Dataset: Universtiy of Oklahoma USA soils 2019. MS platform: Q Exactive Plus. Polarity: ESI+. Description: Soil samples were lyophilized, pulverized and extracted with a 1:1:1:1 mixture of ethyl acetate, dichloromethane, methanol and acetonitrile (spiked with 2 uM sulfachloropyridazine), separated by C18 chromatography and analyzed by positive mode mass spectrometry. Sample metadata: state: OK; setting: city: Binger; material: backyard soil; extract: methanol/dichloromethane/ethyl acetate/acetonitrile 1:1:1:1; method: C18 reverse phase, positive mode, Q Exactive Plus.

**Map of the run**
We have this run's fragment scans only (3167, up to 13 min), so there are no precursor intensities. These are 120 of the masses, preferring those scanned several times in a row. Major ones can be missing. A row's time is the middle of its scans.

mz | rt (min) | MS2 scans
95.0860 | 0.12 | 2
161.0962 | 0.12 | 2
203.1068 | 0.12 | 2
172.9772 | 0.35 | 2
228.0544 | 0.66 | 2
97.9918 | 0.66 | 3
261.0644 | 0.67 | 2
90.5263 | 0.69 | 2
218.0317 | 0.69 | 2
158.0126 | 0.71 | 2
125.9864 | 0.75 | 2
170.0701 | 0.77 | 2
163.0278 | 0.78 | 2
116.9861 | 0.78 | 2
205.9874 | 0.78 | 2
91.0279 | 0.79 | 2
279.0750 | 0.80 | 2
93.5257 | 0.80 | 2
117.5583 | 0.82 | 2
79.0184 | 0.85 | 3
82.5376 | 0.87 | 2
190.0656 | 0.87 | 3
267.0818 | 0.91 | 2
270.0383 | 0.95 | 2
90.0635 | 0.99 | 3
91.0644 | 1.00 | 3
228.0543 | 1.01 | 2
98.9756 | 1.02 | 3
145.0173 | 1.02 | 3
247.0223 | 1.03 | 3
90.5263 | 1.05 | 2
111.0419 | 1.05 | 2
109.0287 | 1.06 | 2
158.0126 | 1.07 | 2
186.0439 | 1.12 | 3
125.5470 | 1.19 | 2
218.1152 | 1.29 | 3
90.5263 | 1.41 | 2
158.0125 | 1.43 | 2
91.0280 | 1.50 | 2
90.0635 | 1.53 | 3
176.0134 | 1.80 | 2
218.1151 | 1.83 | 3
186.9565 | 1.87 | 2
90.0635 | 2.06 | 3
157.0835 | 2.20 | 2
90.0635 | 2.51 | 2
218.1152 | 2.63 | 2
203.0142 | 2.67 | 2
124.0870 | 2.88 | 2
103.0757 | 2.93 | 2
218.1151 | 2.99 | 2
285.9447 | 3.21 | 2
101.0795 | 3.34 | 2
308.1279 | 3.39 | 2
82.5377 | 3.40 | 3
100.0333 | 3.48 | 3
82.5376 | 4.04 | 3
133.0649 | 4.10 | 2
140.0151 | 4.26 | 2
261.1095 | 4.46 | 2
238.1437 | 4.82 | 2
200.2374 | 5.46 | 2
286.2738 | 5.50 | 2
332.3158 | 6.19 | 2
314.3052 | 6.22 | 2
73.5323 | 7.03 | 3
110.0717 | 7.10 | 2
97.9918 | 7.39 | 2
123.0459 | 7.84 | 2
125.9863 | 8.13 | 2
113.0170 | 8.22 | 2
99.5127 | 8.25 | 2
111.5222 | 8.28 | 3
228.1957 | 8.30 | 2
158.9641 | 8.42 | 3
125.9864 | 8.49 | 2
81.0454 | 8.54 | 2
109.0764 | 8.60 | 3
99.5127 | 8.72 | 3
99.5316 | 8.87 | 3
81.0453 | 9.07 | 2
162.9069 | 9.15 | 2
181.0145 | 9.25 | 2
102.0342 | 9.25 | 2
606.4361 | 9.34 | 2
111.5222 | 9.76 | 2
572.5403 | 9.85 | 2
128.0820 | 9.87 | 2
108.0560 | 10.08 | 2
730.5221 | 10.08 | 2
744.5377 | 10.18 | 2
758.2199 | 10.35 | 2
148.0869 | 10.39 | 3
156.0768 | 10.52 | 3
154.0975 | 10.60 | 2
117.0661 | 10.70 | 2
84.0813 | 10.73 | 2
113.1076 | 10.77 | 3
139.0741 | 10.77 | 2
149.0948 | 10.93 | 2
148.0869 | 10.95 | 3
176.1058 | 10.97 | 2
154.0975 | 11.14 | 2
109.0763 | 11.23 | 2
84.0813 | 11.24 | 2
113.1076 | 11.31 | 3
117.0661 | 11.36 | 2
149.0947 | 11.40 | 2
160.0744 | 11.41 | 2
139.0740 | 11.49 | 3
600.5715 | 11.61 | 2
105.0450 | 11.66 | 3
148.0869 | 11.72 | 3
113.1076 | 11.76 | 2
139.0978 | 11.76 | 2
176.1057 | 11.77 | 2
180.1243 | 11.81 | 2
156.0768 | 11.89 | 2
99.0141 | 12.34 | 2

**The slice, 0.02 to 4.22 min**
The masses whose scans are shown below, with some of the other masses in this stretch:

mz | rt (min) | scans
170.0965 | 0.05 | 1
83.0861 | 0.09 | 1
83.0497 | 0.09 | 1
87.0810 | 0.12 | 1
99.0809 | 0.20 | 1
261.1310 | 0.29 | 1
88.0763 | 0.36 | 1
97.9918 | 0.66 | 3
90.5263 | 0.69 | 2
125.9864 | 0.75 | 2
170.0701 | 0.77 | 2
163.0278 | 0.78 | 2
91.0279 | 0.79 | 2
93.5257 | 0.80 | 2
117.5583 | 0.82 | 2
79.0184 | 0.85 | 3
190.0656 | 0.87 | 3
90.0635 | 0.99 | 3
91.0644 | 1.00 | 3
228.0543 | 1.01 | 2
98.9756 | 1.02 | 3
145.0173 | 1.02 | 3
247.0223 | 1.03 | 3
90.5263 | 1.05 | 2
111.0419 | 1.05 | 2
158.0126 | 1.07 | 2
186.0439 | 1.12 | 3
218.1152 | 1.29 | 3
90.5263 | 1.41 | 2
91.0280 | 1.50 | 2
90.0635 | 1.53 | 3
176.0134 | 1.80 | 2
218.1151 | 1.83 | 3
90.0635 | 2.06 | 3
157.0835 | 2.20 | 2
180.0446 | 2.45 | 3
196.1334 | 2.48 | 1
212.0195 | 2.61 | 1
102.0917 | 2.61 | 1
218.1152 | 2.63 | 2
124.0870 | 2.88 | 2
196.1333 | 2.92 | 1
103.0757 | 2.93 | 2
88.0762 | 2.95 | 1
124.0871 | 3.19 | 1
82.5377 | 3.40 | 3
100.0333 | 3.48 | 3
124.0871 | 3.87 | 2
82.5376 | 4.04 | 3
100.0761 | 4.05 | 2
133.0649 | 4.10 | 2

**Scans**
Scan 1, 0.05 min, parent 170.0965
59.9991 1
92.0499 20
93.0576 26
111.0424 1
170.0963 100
The ion is C12H12N+. Estimated probability 1.00.
Annotated peaks:
- 92.0499: C6H6N+ (C6H6 lost)
- 93.0576: C6H7N+•
- 170.0963: C12H12N+ precursor

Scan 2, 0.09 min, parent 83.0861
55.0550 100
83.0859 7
The ion is C6H11+. Estimated probability 0.99.
Annotated peaks:
- 55.0550: C4H7+ (C2H4 lost)
- 83.0859: C6H11+ precursor

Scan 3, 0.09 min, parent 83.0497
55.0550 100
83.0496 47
The ion is C5H7O+. Estimated probability 1.00.
Annotated peaks:
- 55.0550: C4H7+ (CO lost)
- 83.0496: C5H7O+ precursor

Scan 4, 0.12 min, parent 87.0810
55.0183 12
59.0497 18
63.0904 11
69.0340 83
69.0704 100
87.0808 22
C5H11O+; most likely C5H10O as [M+H]+. No structure assigned. Estimated probability 0.94. Likely class: Organooxygen compounds.
Annotated peaks:
- 59.0497: C3H7O+ (C2H4 lost)
- 69.0704: C5H9+ (H2O lost)
- 87.0808: C5H11O+ precursor
Chance of each structure for C5H10O [M+H]+:
- 2-methyl-3-buten-2-ol, C=CC(C)(C)O 0.36
- Cyclopentanol, OC1CCCC1 0.08
- 2-Pentanone, CCCC(C)=O 0.03
- Isovaleraldehyde, CC(C)CC=O 0.03
- 2-methylbutanal, CCC(C)C=O 0.03
- something else 0.47

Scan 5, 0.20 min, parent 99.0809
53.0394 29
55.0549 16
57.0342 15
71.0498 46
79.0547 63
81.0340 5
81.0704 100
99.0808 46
C6H11O+; most likely C6H10O as [M+H]+. No structure assigned. Estimated probability 0.78.
Annotated peaks:
- 53.0394: C4H5+ (C2H6O lost)
- 55.0549: C4H7+ (C2H4O lost)
- 57.0342: C3H5O+ (C3H6 lost)
- 71.0498: C4H7O+ (C2H4 lost)
- 81.0704: C6H9+ (H2O lost)
- 99.0808: C6H11O+ precursor
Chance of each structure for C6H10O [M+H]+:
- 1-cyclopropylprop-1-en-1-ol, CC=C(O)C1CC1 0.25
- something else 0.75

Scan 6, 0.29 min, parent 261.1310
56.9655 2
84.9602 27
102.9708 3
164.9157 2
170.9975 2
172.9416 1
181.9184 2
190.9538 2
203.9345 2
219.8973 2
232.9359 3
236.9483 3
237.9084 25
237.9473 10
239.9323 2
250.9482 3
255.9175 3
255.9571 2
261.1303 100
Likely inorganic or metal-containing ion. Estimated probability 0.80.

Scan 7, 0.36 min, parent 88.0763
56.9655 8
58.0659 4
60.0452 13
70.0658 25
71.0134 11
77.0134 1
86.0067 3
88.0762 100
C4H10NO+; most likely C4H9NO as [M+H]+. No structure assigned. Estimated probability 0.90.
Annotated peaks:
- 58.0659: C3H8N+ (CH2O lost)
- 60.0452: C2H6NO+ (C2H4 lost)
- 70.0658: C4H8N+ (H2O lost)
- 88.0762: C4H10NO+ precursor
Chance of each structure for C4H9NO [M+H]+:
- N-ethylacetamide, CCNC(C)=O 0.43
- 3-methylazetidin-2-ol, CC1CNC1O 0.06
- 1-methylazetidin-2-ol, CN1CCC1O 0.06
- 2-methylazetidin-2-ol, CC1(O)CCN1 0.04
- something else 0.41

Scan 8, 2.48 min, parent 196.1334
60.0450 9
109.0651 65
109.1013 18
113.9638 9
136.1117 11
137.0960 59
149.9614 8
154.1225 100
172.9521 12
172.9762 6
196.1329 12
The ion is C11H18NO2+. Estimated probability 1.00.
Annotated peaks:
- 60.0450: C2H6NO+ (C9H12O lost)
- 109.0651: C7H9O+ (C4H9NO lost)
- 109.1013: C8H13+ (C3H5NO2 lost)
- 136.1117: C9H14N+ (C2H4O2 lost)
- 137.0960: C9H13O+ (C2H5NO lost)
- 154.1225: C9H16NO+ (C2H2O lost)
- 196.1329: C11H18NO2+ precursor

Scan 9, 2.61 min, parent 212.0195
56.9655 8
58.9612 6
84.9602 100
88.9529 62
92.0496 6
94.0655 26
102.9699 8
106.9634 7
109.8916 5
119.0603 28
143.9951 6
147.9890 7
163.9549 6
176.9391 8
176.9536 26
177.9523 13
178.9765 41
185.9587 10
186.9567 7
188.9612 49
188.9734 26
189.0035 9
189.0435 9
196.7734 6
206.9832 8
Likely inorganic or metal-containing ion. Estimated probability 0.80.

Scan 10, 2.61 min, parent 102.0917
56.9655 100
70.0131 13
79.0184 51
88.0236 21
Ion formula probably C5H12NO+. Another ion of the same compound would help confirm this. Some main peaks are unassigned, so the spectrum may be mixed.

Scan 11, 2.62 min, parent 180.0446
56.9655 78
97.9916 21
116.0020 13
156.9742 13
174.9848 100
Reads as calcium adduct ion (CaC6H10N3O+). Estimated probability 0.59.

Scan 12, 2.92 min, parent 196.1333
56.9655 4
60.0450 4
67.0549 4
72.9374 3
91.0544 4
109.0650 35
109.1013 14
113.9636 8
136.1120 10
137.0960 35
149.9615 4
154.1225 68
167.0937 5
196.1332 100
The ion is C11H18NO2+. Estimated probability 1.00.
Annotated peaks:
- 60.0450: C2H6NO+ (C9H12O lost)
- 67.0549: C5H7+ (C6H11NO2 lost)
- 91.0544: C7H7+ (C4H11NO2 lost)
- 109.0650: C7H9O+ (C4H9NO lost)
- 109.1013: C8H13+ (C3H5NO2 lost)
- 136.1120: C9H14N+ (C2H4O2 lost)
- 137.0960: C9H13O+ (C2H5NO lost)
- 154.1225: C9H16NO+ (C2H2O lost)
- 196.1332: C11H18NO2+ precursor

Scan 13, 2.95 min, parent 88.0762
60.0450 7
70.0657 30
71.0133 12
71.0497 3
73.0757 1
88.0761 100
C4H10NO+; most likely C4H9NO as [M+H]+. No structure assigned. Estimated probability 0.97.
Annotated peaks:
- 60.0450: C2H6NO+ (C2H4 lost)
- 70.0657: C4H8N+ (H2O lost)
- 71.0497: C4H7O+ (NH3 lost)
- 88.0761: C4H10NO+ precursor
Chance of each structure for C4H9NO [M+H]+:
- 2-(1-Aziridinyl)ethanol, OCCN1CC1 0.32
- pyrrolidin-3-ol, OC1CCNC1 0.06
- 3-aminobutan-2-one, CC(=O)C(C)N 0.05
- something else 0.57

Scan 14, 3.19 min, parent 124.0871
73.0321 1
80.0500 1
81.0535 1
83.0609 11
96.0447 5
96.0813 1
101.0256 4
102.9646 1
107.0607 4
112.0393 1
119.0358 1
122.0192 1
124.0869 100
The ion is C6H10N3+. Estimated probability 1.00. Likely class: Diazines.
Annotated peaks:
- 80.0500: C5H6N+ (CH4N2 lost)
- 83.0609: C4H7N2+ (C2H3N lost)
- 107.0607: C6H7N2+ (NH3 lost)
- 124.0869: C6H10N3+ precursor

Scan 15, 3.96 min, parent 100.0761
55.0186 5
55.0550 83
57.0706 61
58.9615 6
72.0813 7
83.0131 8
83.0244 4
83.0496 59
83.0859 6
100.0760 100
The ion is C5H10NO+. Estimated probability 1.00.
Annotated peaks:
- 55.0186: C3H3O+ (C2H7N lost)
- 55.0550: C4H7+ (CH3NO lost)
- 57.0706: C4H9+ (HNCO lost)
- 72.0813: C4H10N+ (CO lost)
- 83.0496: C5H7O+ (NH3 lost)
- 100.0760: C5H10NO+ precursor

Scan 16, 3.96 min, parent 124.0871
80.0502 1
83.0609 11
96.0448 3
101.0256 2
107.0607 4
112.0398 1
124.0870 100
The ion is C6H10N3+. Estimated probability 1.00. Likely class: Diazines.
Annotated peaks:
- 80.0502: C5H6N+ (CH4N2 lost)
- 83.0609: C4H7N2+ (C2H3N lost)
- 107.0607: C6H7N2+ (NH3 lost)
- 124.0870: C6H10N3+ precursor

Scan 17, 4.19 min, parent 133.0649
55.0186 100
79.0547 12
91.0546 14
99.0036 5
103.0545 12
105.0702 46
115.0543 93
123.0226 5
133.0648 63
[M+H]+, C9H8O, O=CC=Cc1ccccc1, cinnamaldehyde [level 2].
Annotated peaks:
- 55.0186: C3H3O+ (C6H6 lost)
- 79.0547: C6H7+ (C3H2O lost)
- 91.0546: C7H7+ benzyl/tropylium
- 103.0545: C8H7+ (CH2O lost)
- 105.0702: C8H9+ (CO lost)
- 115.0543: C9H7+ (H2O lost)
- 133.0648: C9H9O+ precursor

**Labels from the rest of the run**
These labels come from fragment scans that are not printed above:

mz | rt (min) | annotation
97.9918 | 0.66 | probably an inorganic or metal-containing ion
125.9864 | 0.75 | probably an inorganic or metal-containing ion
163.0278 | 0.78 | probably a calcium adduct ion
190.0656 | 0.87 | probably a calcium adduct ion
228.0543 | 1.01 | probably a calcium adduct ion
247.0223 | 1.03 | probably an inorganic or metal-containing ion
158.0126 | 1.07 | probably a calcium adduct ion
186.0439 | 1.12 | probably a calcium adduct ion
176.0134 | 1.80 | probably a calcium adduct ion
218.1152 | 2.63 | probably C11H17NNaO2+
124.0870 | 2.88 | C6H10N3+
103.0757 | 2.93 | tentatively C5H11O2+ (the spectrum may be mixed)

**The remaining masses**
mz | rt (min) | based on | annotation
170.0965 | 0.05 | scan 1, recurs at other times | C12H12N+ (perhaps background, or a peak's tail)
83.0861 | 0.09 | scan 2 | C6H11+
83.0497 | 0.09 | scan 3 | C5H7O+
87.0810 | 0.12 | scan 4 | probably C5H10O [M+H]+
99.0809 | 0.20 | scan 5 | probably C6H10O [M+H]+
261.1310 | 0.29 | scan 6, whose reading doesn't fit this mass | unassigned
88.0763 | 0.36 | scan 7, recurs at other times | probably C4H9NO [M+H]+ (perhaps background, or a peak's tail)
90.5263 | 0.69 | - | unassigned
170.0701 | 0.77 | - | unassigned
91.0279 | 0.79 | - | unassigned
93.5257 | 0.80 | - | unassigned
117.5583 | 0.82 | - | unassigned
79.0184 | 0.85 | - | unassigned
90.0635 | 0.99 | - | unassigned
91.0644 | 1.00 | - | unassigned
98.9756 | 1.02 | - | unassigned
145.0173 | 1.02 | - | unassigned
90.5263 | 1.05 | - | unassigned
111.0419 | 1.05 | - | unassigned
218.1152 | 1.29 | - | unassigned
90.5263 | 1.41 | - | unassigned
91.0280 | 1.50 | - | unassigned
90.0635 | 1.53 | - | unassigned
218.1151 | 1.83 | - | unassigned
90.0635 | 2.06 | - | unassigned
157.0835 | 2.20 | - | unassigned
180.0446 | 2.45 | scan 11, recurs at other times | probably a calcium adduct ion (perhaps background, or a peak's tail)
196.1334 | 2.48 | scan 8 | C11H18NO2+
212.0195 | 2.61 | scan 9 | probably an inorganic or metal-containing ion
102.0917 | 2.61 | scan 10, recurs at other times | tentatively C5H12NO+ (the spectrum may be mixed) (perhaps background, or a peak's tail)
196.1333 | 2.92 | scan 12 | C11H18NO2+
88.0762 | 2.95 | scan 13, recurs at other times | probably C4H9NO [M+H]+ (perhaps background, or a peak's tail)
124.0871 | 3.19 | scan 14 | C6H10N3+
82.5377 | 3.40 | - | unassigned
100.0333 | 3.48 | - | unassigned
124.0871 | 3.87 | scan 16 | C6H10N3+
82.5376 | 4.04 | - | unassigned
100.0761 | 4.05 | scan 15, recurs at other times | C5H10NO+ (perhaps background, or a peak's tail)
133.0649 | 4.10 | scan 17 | putatively cinnamaldehyde, C9H8O [M+H]+